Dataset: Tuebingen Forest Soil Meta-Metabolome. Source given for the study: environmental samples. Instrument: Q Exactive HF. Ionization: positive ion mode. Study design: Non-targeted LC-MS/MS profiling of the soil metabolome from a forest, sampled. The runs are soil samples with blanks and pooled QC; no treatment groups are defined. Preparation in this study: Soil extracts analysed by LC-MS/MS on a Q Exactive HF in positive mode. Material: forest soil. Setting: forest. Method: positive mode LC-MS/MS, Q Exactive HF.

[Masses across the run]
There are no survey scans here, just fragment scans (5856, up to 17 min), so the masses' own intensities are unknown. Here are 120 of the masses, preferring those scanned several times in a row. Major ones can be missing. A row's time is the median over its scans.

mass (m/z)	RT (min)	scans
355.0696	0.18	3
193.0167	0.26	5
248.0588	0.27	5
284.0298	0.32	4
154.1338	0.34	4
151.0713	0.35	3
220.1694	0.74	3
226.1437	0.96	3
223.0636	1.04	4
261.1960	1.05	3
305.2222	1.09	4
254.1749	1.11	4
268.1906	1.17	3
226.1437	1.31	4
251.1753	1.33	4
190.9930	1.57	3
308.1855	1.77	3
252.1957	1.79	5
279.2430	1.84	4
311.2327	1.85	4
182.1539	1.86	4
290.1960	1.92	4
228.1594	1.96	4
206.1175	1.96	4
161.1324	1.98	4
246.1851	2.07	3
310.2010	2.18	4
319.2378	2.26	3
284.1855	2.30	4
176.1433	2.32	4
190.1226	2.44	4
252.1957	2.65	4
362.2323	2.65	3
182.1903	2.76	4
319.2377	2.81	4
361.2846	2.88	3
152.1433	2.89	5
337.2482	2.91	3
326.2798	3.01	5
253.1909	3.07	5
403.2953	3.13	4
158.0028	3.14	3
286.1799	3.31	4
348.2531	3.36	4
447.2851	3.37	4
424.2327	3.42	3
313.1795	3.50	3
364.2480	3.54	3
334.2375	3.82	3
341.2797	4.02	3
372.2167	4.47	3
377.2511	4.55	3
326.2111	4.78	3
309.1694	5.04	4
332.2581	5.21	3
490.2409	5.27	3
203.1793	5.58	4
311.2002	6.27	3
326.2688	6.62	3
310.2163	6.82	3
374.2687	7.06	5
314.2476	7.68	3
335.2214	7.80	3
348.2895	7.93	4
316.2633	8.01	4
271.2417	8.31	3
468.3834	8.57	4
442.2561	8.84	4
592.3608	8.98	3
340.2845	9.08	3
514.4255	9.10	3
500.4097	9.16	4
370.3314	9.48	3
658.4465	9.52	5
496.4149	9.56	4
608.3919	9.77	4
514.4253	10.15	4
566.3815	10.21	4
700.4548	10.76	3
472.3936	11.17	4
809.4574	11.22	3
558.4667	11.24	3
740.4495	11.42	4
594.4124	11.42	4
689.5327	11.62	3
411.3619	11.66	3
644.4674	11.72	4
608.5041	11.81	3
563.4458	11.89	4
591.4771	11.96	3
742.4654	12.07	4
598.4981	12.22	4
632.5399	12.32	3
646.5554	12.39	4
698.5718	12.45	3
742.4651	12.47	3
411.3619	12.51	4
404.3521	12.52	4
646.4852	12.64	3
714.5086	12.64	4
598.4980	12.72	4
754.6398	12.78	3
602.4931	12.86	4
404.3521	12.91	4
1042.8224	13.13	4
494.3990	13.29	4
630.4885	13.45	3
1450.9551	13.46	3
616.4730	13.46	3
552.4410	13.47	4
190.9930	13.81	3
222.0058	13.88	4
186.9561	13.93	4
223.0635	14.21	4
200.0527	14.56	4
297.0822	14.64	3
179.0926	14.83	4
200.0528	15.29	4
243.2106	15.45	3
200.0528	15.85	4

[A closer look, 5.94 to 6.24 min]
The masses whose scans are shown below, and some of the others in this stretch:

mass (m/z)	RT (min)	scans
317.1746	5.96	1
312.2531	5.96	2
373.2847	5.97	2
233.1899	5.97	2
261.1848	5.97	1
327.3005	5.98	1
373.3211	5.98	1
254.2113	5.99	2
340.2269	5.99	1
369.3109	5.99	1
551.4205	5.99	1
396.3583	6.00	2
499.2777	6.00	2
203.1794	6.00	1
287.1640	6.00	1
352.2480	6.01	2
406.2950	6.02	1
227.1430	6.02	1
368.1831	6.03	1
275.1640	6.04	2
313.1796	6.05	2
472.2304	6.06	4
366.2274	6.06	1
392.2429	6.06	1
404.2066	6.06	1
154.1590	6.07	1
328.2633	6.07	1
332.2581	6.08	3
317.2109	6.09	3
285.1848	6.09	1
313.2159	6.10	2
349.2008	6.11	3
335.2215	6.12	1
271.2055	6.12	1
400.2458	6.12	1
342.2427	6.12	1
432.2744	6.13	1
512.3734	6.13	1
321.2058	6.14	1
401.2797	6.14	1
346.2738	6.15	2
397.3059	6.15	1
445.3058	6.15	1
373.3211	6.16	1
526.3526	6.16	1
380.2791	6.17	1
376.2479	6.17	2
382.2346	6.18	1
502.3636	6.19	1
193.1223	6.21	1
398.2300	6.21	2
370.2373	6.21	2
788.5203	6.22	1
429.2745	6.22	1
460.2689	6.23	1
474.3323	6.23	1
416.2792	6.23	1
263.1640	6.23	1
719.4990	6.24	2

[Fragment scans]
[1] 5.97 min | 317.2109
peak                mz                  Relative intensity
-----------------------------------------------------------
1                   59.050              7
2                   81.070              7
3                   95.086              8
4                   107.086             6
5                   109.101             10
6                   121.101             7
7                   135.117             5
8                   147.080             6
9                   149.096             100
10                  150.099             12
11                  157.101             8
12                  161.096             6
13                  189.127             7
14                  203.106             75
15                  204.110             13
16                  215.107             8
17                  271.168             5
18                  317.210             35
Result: Ion formula C20H29O3+; adduct and structure open. Estimated probability 1.00.
Peak formulas, by exact mass: 59.050: C3H7O+; 81.070: C6H9+; 95.086: C7H11+; 107.086: C8H11+; 109.101: C8H13+; 147.080: C10H11O+; 149.096: C10H13O+; 161.096: C11H13O+; 189.127: C13H17O+; 203.106: C13H15O2+; 215.107: C14H15O2+; 317.210: precursor

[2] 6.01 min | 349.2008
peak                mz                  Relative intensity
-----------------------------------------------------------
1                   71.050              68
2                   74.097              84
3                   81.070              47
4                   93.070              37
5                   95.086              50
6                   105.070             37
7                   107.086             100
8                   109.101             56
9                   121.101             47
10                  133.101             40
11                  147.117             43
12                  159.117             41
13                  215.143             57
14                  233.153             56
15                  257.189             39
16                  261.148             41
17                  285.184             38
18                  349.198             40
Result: Ion formula C20H29O5+; adduct and structure open. Estimated probability 1.00.
Peak formulas, by exact mass: 71.050: C4H7O+; 81.070: C6H9+; 93.070: C7H9+; 95.086: C7H11+; 105.070: C8H9+; 107.086: C8H11+; 109.101: C8H13+; 215.143: C15H19O+; 233.153: C15H21O2+; 257.189: C18H25O+ (loss of C2H4O4); 261.148: C16H21O3+ (loss of C4H8O2); 349.198: precursor

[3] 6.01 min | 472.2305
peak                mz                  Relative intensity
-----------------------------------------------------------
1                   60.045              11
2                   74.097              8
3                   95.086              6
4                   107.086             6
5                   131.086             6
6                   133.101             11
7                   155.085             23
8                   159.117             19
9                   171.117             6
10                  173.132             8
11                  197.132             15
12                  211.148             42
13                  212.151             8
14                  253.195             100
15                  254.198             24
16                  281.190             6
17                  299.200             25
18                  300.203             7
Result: By mass alone: 155.085 C12H11+, 107.086 C8H11+, 95.086 C7H11+. No confident formula. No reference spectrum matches.

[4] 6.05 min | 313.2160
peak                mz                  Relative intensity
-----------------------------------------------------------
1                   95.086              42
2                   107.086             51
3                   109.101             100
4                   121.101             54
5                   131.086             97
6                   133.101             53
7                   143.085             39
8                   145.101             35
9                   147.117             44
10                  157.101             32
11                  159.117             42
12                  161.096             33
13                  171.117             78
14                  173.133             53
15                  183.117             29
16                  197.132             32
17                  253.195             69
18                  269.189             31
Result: Ion formula C21H29O2+; adduct and structure open. Estimated probability 1.00.
Peak formulas, by exact mass: 95.086: C7H11+; 107.086: C8H11+; 109.101: C8H13+; 143.085: C11H11+; 161.096: C11H13O+; 183.117: C14H15+; 197.132: C15H17+; 253.195: C19H25+ (loss of C2H4O2); 269.189: C19H25O+ (loss of C2H4O)

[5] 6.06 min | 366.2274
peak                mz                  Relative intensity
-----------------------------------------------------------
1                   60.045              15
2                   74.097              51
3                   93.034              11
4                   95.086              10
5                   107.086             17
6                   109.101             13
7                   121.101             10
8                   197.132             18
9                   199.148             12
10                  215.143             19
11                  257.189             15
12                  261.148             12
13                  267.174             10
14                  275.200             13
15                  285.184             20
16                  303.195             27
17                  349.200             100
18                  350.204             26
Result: Ion formula C20H32NO5+; adduct and structure open. Estimated probability 1.00.
Peak formulas, by exact mass: 93.034: C6H5O+; 95.086: C7H11+; 107.086: C8H11+; 109.101: C8H13+; 197.132: C15H17+; 199.148: C15H19+; 215.143: C15H19O+; 257.189: C18H25O+; 261.148: C16H21O3+; 267.174: C19H23O+; 285.184: C19H25O2+; 303.195: C19H27O3+ (loss of CH5NO2); 349.200: C20H29O5+ (loss of NH3)

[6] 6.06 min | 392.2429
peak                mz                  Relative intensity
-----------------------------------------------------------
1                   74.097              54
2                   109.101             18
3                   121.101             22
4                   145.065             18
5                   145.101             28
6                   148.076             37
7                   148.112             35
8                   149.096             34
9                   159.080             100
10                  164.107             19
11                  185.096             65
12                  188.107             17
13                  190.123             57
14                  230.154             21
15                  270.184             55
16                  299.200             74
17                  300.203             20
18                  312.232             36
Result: Ion formula C22H34NO5+; adduct and structure open. Estimated probability 0.98.
Peak formulas, by exact mass: 74.097: C4H12N+; 109.101: C8H13+; 145.065: C10H9O+; 148.076: C9H10NO+; 148.112: C10H14N+; 149.096: C10H13O+; 159.080: C11H11O+; 164.107: C10H14NO+; 185.096: C13H13O+; 188.107: C12H14NO+; 190.123: C12H16NO+; 230.154: C15H20NO+; 299.200: C20H27O2+ (loss of C2H7NO3); 312.232: C21H30NO+ (loss of CH4O4)

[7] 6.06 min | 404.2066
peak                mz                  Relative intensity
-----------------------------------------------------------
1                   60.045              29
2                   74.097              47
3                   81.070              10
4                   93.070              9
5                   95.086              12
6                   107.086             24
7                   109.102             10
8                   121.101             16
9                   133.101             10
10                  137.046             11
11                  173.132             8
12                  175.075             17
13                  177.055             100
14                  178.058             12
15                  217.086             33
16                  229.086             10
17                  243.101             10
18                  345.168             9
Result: Tentative composition C22H30NO6+. Estimated probability 0.84.
Peak formulas, by exact mass: 81.070: C6H9+; 93.070: C7H9+; 95.086: C7H11+; 107.086: C8H11+; 109.102: C8H13+; 175.075: C11H11O2+; 177.055: C10H9O3+; 217.086: C13H13O3+; 229.086: C14H13O3+; 243.101: C15H15O3+

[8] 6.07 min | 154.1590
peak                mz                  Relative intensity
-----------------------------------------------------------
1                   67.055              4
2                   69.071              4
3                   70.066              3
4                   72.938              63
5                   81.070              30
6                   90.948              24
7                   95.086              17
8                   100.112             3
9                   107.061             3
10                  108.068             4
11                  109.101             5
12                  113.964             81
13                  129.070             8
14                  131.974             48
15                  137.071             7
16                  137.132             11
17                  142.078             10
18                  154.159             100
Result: Tentative composition C10H20N+. Much of the strong signal is not assigned to this ion.

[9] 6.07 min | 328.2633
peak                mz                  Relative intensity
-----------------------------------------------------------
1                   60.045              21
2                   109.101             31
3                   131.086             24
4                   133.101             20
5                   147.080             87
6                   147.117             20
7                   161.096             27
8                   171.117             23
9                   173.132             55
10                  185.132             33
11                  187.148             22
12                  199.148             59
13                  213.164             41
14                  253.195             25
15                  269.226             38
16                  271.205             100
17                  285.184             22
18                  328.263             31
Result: Tentative composition C22H34NO+. Estimated probability 0.75.
Peak formulas, by exact mass: 60.045: C2H6NO+; 109.101: C8H13+; 147.080: C10H11O+; 161.096: C11H13O+; 187.148: C14H19+; 199.148: C15H19+; 213.164: C16H21+; 253.195: C19H25+ (loss of C3H9NO); 269.226: C20H29+ (loss of C2H5NO); 271.205: C19H27O+ (loss of C3H7N); 328.263: precursor
Candidates for C22H33NO [M+H]+, with the chance of each: 5% CC(=O)NCC1(C)CCCC2(C)c3ccc(C(C)C)cc3CCC12; 5% CC(=O)NCC=C(C)C=CC=C(C)C=CC1=C(C)CCCC1(C)C; 4% CCNC(=O)C=C(C)C=CC=C(C)C=CC1=C(C)CCCC1(C)C; 3% CC(C=CC=C(C)C=CC1=C(C)C(O)CCC1(C)C)=CC=CCN; 3% CC(C=CC=C(C)C=CC1=C(C)CC(O)CC1(C)C)=CC=CCN; 80% not listed

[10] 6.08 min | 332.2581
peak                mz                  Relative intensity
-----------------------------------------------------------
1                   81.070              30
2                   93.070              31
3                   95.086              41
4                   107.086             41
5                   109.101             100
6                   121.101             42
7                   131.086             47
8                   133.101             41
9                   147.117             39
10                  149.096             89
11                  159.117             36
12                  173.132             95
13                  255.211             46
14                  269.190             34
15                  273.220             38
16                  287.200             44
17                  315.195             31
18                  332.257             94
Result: Neutral losses: C2H7N to 287.200. Candidate ion formulas, none certain: C21H34NO2+, score 0.84. If right, neutral C21H33NO2, [M+H]+. Assuming C21H34NO2+: fragment formulas: 287.200 C19H27O2+, 269.190 C19H25O+, 255.211 C19H27+, 149.096 C10H13O+, 109.101 C8H13+, 107.086 C8H11+, 95.086 C7H11+, 93.070 C7H9+, 81.070 C6H9+. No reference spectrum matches.

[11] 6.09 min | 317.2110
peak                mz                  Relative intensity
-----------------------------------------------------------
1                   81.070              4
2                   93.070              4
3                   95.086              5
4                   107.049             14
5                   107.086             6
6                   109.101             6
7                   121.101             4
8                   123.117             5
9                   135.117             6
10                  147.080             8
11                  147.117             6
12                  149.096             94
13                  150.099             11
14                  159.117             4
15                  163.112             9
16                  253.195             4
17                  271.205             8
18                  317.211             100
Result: Ion formula C20H29O3+; adduct and structure open. Estimated probability 1.00.
Peak formulas, by exact mass: 81.070: C6H9+; 95.086: C7H11+; 107.049: C7H7O+; 107.086: C8H11+; 109.101: C8H13+; 147.080: C10H11O+; 149.096: C10H13O+; 163.112: C11H15O+; 271.205: C19H27O+ (loss of CH2O2); 317.211: precursor

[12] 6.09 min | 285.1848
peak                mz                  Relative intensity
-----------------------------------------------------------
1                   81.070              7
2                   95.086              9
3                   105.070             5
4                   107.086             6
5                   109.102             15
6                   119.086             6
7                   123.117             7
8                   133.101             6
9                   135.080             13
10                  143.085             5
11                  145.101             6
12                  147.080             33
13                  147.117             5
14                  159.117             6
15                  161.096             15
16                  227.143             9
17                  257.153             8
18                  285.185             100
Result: Ion formula C19H25O2+; adduct and structure open. May be an in-source fragment. Estimated probability 0.99.
Peak formulas, by exact mass: 81.070: C6H9+; 95.086: C7H11+; 105.070: C8H9+; 107.086: C8H11+; 109.102: C8H13+; 119.086: C9H11+; 135.080: C9H11O+; 143.085: C11H11+; 147.080: C10H11O+; 161.096: C11H13O+; 227.143: C16H19O+ (loss of C3H6O); 257.153: C17H21O2+ (loss of C2H4); 285.185: precursor

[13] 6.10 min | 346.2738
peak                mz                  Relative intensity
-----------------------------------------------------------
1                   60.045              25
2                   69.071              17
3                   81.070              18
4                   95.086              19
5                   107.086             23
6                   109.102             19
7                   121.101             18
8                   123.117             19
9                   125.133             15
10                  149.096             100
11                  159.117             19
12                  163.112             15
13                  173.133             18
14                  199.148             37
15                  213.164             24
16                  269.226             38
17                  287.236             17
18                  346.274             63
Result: Ion formula C22H36NO2+; adduct and structure open. Estimated probability 0.99.
Peak formulas, by exact mass: 60.045: C2H6NO+; 69.071: C5H9+; 81.070: C6H9+; 95.086: C7H11+; 107.086: C8H11+; 109.102: C8H13+; 125.133: C9H17+; 149.096: C10H13O+; 163.112: C11H15O+; 199.148: C15H19+; 213.164: C16H21+; 269.226: C20H29+ (loss of C2H7NO2); 346.274: precursor

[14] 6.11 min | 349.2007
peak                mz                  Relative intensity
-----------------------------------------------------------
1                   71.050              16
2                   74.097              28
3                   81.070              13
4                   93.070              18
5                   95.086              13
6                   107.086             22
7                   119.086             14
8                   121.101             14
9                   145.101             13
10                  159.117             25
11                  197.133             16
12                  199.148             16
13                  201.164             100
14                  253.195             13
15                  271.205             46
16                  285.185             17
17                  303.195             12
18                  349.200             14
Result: Ion formula C20H29O5+; adduct and structure open. Estimated probability 1.00.
Peak formulas, by exact mass: 71.050: C4H7O+; 81.070: C6H9+; 93.070: C7H9+; 95.086: C7H11+; 107.086: C8H11+; 119.086: C9H11+; 197.133: C15H17+; 199.148: C15H19+; 201.164: C15H21+; 253.195: C19H25+ (loss of CH4O5); 271.205: C19H27O+ (loss of CH2O4); 285.185: C19H25O2+ (loss of CH2O2 + H2O); 349.200: precursor

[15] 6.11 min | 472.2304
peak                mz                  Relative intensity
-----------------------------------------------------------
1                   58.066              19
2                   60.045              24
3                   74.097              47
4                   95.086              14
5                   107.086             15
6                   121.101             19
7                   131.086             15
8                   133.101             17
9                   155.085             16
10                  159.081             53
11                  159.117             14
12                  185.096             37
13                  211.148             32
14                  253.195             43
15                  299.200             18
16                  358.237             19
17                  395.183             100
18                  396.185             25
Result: By mass alone: 155.085 C12H11+, 107.086 C8H11+, 95.086 C7H11+. No confident formula. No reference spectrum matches.

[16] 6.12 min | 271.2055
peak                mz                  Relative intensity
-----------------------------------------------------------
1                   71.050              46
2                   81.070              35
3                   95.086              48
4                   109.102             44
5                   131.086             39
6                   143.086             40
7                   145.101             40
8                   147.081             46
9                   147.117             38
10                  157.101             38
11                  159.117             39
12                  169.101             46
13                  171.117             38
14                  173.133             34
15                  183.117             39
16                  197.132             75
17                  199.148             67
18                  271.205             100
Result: Ion formula C19H27O+; adduct and structure open. Estimated probability 1.00.
Peak formulas, by exact mass: 71.050: C4H7O+; 81.070: C6H9+; 95.086: C7H11+; 109.102: C8H13+; 143.086: C11H11+; 147.081: C10H11O+; 169.101: C13H13+; 183.117: C14H15+ (loss of C5H12O); 197.132: C15H17+ (loss of C4H10O); 199.148: C15H19+ (loss of C4H8O); 271.205: precursor

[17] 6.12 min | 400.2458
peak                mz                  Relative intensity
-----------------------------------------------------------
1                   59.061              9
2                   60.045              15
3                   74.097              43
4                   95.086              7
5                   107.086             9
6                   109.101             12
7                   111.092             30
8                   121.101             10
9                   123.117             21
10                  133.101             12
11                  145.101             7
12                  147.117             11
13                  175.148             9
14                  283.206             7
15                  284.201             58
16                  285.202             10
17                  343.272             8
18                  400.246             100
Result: Tentative composition C22H35NNaO4+. Another ion of the same compound would help confirm this. Estimated probability 0.88.
Peak formulas, by exact mass: 60.045: C2H6NO+; 74.097: C4H12N+; 95.086: C7H11+; 107.086: C8H11+; 109.101: C8H13+; 175.148: C13H19+; 283.206: C20H27O+; 284.201: C19H26NO+; 400.246: precursor

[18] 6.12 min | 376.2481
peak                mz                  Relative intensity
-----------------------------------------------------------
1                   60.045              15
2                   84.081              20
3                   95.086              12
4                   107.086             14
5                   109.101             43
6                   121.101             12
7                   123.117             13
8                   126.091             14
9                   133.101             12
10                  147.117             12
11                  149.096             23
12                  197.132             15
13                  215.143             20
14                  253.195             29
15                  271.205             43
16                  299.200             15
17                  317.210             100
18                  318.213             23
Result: Ion formula C22H34NO4+; adduct and structure open. Estimated probability 0.99.
Peak formulas, by exact mass: 60.045: C2H6NO+; 84.081: C5H10N+; 95.086: C7H11+; 107.086: C8H11+; 109.101: C8H13+; 126.091: C7H12NO+; 149.096: C10H13O+; 197.132: C15H17+; 215.143: C15H19O+; 253.195: C19H25+; 271.205: C19H27O+; 299.200: C20H27O2+ (loss of C2H7NO2)

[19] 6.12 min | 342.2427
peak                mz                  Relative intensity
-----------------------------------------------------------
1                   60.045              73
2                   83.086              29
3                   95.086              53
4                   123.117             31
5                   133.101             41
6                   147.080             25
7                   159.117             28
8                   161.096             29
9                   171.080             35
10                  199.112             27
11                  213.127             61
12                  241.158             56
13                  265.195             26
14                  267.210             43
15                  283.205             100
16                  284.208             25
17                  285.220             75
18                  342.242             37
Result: Tentative composition C22H32NO2+. Estimated probability 0.69.
Peak formulas, by exact mass: 60.045: C2H6NO+; 83.086: C6H11+; 95.086: C7H11+; 147.080: C10H11O+; 161.096: C11H13O+; 171.080: C12H11O+; 199.112: C14H15O+; 213.127: C15H17O+; 241.158: C17H21O+; 265.195: C20H25+ (loss of C2H7NO2); 267.210: C20H27+ (loss of C2H5NO2); 342.242: precursor
Candidates for C22H31NO2 [M+H]+, with the chance of each: 13% CC(=O)C1C(C#N)CC2C3CC=C4CC(O)CCC4(C)C3CCC21C; 87% not listed

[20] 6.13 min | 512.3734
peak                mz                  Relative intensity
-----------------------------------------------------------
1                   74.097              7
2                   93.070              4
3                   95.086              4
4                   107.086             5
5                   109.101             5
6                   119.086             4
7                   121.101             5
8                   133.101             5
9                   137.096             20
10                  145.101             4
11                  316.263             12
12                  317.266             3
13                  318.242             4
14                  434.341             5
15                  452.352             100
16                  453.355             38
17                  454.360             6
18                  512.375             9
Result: Ion C32H50NO4+, likely [M+H]+ of C32H49NO4; structure open. Estimated probability 0.80.
Peak formulas, by exact mass: 74.097: C4H12N+; 107.086: C8H11+; 109.101: C8H13+; 137.096: C9H13O+; 316.263: C21H34NO+; 434.341: C30H44NO+ (loss of C2H6O3); 452.352: C30H46NO2+ (loss of C2H4O2); 512.375: precursor
Candidates for C32H49NO4 [M+H]+, with the chance of each: 38% CC(=O)OC1CCC2(C)OC(=O)C1(C)C2CCC12C3C(C(C)C)CCC1(C)C1CCC4(CCCC42)N3C1; 5% CC(=O)OC1CC2(C)C(CC(N)C3C4(C)CCC(O)C(C)C4CCC32C)C1=C(C=CC=C(C)C)C(C)=O; 57% not listed

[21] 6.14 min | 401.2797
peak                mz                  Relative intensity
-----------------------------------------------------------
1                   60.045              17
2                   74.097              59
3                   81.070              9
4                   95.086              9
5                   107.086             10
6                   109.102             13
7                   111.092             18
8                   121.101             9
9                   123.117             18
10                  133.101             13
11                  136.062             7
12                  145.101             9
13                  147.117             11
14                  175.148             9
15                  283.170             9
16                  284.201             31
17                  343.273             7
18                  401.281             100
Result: Ion formula C24H37N2O3+; adduct and structure open. Another ion of the same compound would help confirm this. Estimated probability 0.92.
Peak formulas, by exact mass: 60.045: C2H6NO+; 74.097: C4H12N+; 81.070: C6H9+; 95.086: C7H11+; 107.086: C8H11+; 109.102: C8H13+; 111.092: C6H11N2+; 175.148: C13H19+; 283.170: C19H23O2+; 284.201: C19H26NO+; 401.281: precursor

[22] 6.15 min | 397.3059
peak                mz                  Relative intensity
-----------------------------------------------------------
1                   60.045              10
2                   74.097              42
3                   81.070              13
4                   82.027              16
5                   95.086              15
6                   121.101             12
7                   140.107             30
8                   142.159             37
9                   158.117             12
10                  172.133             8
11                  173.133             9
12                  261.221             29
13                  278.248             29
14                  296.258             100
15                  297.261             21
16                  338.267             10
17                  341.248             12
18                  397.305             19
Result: Tentative composition C22H41N2O4+. Estimated probability 0.79.
Peak formulas, by exact mass: 60.045: C2H6NO+; 74.097: C4H12N+; 81.070: C6H9+; 95.086: C7H11+; 140.107: C8H14NO+; 142.159: C9H20N+; 158.117: C8H16NO2+; 172.133: C9H18NO2+; 261.221: C18H29O+; 278.248: C18H32NO+; 296.258: C18H34NO2+; 397.305: precursor

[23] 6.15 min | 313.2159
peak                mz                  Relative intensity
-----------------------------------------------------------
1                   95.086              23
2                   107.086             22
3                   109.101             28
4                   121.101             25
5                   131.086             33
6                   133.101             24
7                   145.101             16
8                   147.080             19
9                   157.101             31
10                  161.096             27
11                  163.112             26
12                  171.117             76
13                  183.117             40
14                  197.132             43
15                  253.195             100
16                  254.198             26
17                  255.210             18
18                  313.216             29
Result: Ion formula C21H29O2+; adduct and structure open. Estimated probability 0.99.
Peak formulas, by exact mass: 95.086: C7H11+; 107.086: C8H11+; 109.101: C8H13+; 147.080: C10H11O+; 161.096: C11H13O+; 163.112: C11H15O+; 183.117: C14H15+; 197.132: C15H17+; 253.195: C19H25+ (loss of C2H4O2); 255.210: C19H27+ (loss of C2H2O2); 313.216: precursor

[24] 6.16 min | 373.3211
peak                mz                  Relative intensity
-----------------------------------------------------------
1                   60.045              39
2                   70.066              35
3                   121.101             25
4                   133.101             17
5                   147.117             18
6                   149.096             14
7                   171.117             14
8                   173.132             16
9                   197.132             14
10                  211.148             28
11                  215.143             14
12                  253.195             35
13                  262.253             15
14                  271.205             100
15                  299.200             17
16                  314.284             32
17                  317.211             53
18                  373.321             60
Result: Ion C24H41N2O+, likely [M+H]+ of C24H40N2O; structure open. A better scan would help confirm this. Estimated probability 0.73.
Peak formulas, by exact mass: 60.045: C2H6NO+; 70.066: C4H8N+; 149.096: C10H13O+; 197.132: C15H17+; 215.143: C15H19O+; 262.253: C18H32N+; 271.205: C19H27O+; 314.284: C22H36N+ (loss of C2H5NO); 373.321: precursor

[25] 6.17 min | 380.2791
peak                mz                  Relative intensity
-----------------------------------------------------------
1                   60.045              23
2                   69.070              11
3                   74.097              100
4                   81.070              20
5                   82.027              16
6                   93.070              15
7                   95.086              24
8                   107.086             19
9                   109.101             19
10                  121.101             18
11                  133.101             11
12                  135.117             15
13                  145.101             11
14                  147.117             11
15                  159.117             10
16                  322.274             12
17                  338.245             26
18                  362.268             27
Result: Ion formula C22H38NO4+; adduct and structure open. Estimated probability 1.00.
Peak formulas, by exact mass: 60.045: C2H6NO+; 69.070: C5H9+; 74.097: C4H12N+; 81.070: C6H9+; 93.070: C7H9+; 95.086: C7H11+; 107.086: C8H11+; 109.101: C8H13+; 322.274: C20H36NO2+ (loss of C2H2O2); 338.245: C20H34O4+•

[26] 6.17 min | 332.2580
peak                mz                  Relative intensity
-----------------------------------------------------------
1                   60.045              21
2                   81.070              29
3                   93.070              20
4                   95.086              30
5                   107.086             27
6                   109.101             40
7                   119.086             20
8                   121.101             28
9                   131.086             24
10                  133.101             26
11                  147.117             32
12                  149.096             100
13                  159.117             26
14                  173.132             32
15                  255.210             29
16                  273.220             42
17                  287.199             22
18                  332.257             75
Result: Ion C21H34NO2+, likely [M+H]+ of C21H33NO2; structure open. Estimated probability 0.78.
Peak formulas, by exact mass: 60.045: C2H6NO+; 81.070: C6H9+; 93.070: C7H9+; 95.086: C7H11+; 107.086: C8H11+; 109.101: C8H13+; 119.086: C9H11+; 149.096: C10H13O+; 255.210: C19H27+ (loss of C2H7NO2); 332.257: precursor
Candidates for C21H33NO2 [M+H]+, with the chance of each: 17% C=C1CC23CCC4C(C)(NC(C)=O)CCCC4(C)C2CCC1(O)C3; 83% not listed

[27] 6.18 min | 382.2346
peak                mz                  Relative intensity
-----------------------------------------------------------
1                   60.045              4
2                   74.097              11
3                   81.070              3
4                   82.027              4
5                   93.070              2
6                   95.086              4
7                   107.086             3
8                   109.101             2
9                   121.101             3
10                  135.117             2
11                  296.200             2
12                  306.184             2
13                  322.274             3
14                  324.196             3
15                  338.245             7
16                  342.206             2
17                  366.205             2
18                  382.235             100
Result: Ion C22H33NNaO3+, likely [M+Na]+ of C22H33NO3; structure open. Another ion of the same compound would help confirm this. Estimated probability 0.90.
Peak formulas, by exact mass: 60.045: C2H6NO+; 74.097: C4H12N+; 81.070: C6H9+; 82.027: C2H5NNaO+; 93.070: C7H9+; 95.086: C7H11+; 107.086: C8H11+; 109.101: C8H13+; 338.245: C21H33NNaO+ (loss of CO2); 366.205: C21H29NNaO3+ (loss of CH4); 382.235: precursor

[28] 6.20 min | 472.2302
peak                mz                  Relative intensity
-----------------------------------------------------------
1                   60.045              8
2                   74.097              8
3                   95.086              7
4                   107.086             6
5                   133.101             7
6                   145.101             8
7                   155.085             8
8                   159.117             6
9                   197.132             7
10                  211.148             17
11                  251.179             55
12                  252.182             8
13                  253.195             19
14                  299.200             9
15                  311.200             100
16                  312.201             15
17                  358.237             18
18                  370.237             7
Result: By mass alone: 155.085 C12H11+, 107.086 C8H11+, 95.086 C7H11+. Candidate ion formulas, none certain: C24H35NNaO7+, score 0.19. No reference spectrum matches.

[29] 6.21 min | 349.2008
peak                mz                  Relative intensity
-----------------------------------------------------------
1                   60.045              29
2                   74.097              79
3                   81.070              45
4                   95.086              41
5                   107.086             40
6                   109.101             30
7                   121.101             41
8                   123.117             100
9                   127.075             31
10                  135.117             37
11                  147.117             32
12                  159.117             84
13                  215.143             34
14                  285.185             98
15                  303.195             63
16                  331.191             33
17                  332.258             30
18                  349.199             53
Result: Neutral losses: H2O to 331.191, CH2O2 to 303.195, CH2O2 + H2O to 285.185. By mass alone: 127.075 C7H11O2+, 109.101 C8H13+, 107.086 C8H11+, 95.086 C7H11+, 81.070 C6H9+. No confident formula. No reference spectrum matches.

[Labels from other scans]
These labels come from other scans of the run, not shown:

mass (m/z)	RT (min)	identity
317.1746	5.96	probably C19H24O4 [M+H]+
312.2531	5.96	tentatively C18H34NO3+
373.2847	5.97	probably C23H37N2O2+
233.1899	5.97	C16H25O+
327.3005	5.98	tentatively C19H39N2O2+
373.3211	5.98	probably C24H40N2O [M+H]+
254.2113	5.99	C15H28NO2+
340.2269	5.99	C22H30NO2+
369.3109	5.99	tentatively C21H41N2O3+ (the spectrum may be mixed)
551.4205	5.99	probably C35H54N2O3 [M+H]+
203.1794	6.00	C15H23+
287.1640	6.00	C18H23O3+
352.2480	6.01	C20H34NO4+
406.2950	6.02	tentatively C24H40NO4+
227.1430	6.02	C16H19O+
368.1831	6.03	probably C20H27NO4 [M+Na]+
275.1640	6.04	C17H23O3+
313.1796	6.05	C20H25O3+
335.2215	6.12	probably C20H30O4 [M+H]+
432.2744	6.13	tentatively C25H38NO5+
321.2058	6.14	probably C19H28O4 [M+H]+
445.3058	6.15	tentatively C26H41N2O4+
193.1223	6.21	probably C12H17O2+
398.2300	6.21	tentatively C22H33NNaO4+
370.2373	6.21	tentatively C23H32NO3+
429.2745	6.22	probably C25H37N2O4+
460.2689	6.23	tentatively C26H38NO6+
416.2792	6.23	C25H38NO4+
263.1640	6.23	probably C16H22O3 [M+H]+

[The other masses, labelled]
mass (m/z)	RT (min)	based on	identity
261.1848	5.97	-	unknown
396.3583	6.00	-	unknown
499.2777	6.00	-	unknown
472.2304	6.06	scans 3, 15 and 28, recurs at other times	unknown (perhaps background, or a peak's tail)
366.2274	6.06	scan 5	C20H32NO5+
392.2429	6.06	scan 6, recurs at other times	C22H34NO5+ (perhaps background, or a peak's tail)
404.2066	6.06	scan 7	tentatively C22H30NO6+
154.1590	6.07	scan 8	tentatively C10H20N+ (the spectrum may be mixed)
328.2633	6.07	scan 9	tentatively C22H34NO+
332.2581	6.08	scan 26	probably C21H33NO2 [M+H]+
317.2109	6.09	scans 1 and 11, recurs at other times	C20H29O3+ (perhaps background, or a peak's tail)
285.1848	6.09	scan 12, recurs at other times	C19H25O2+ (perhaps background, or a peak's tail)
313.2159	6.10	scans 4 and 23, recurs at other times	C21H29O2+ (perhaps background, or a peak's tail)
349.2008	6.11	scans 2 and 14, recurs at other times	C20H29O5+ (perhaps background, or a peak's tail)
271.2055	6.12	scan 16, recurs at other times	C19H27O+ (perhaps background, or a peak's tail)
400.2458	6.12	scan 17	tentatively C22H35NNaO4+
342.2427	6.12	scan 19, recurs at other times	tentatively C22H32NO2+ (perhaps background, or a peak's tail)
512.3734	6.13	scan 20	probably C32H49NO4 [M+H]+
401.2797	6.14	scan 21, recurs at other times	probably C24H37N2O3+ (perhaps background, or a peak's tail)
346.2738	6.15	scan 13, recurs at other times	C22H36NO2+ (perhaps background, or a peak's tail)
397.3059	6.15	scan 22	tentatively C22H41N2O4+
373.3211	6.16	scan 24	probably C24H40N2O [M+H]+
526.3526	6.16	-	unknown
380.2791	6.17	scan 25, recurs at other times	C22H38NO4+ (perhaps background, or a peak's tail)
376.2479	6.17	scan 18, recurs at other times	C22H34NO4+ (perhaps background, or a peak's tail)
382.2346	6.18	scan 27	probably C22H33NO3 [M+Na]+
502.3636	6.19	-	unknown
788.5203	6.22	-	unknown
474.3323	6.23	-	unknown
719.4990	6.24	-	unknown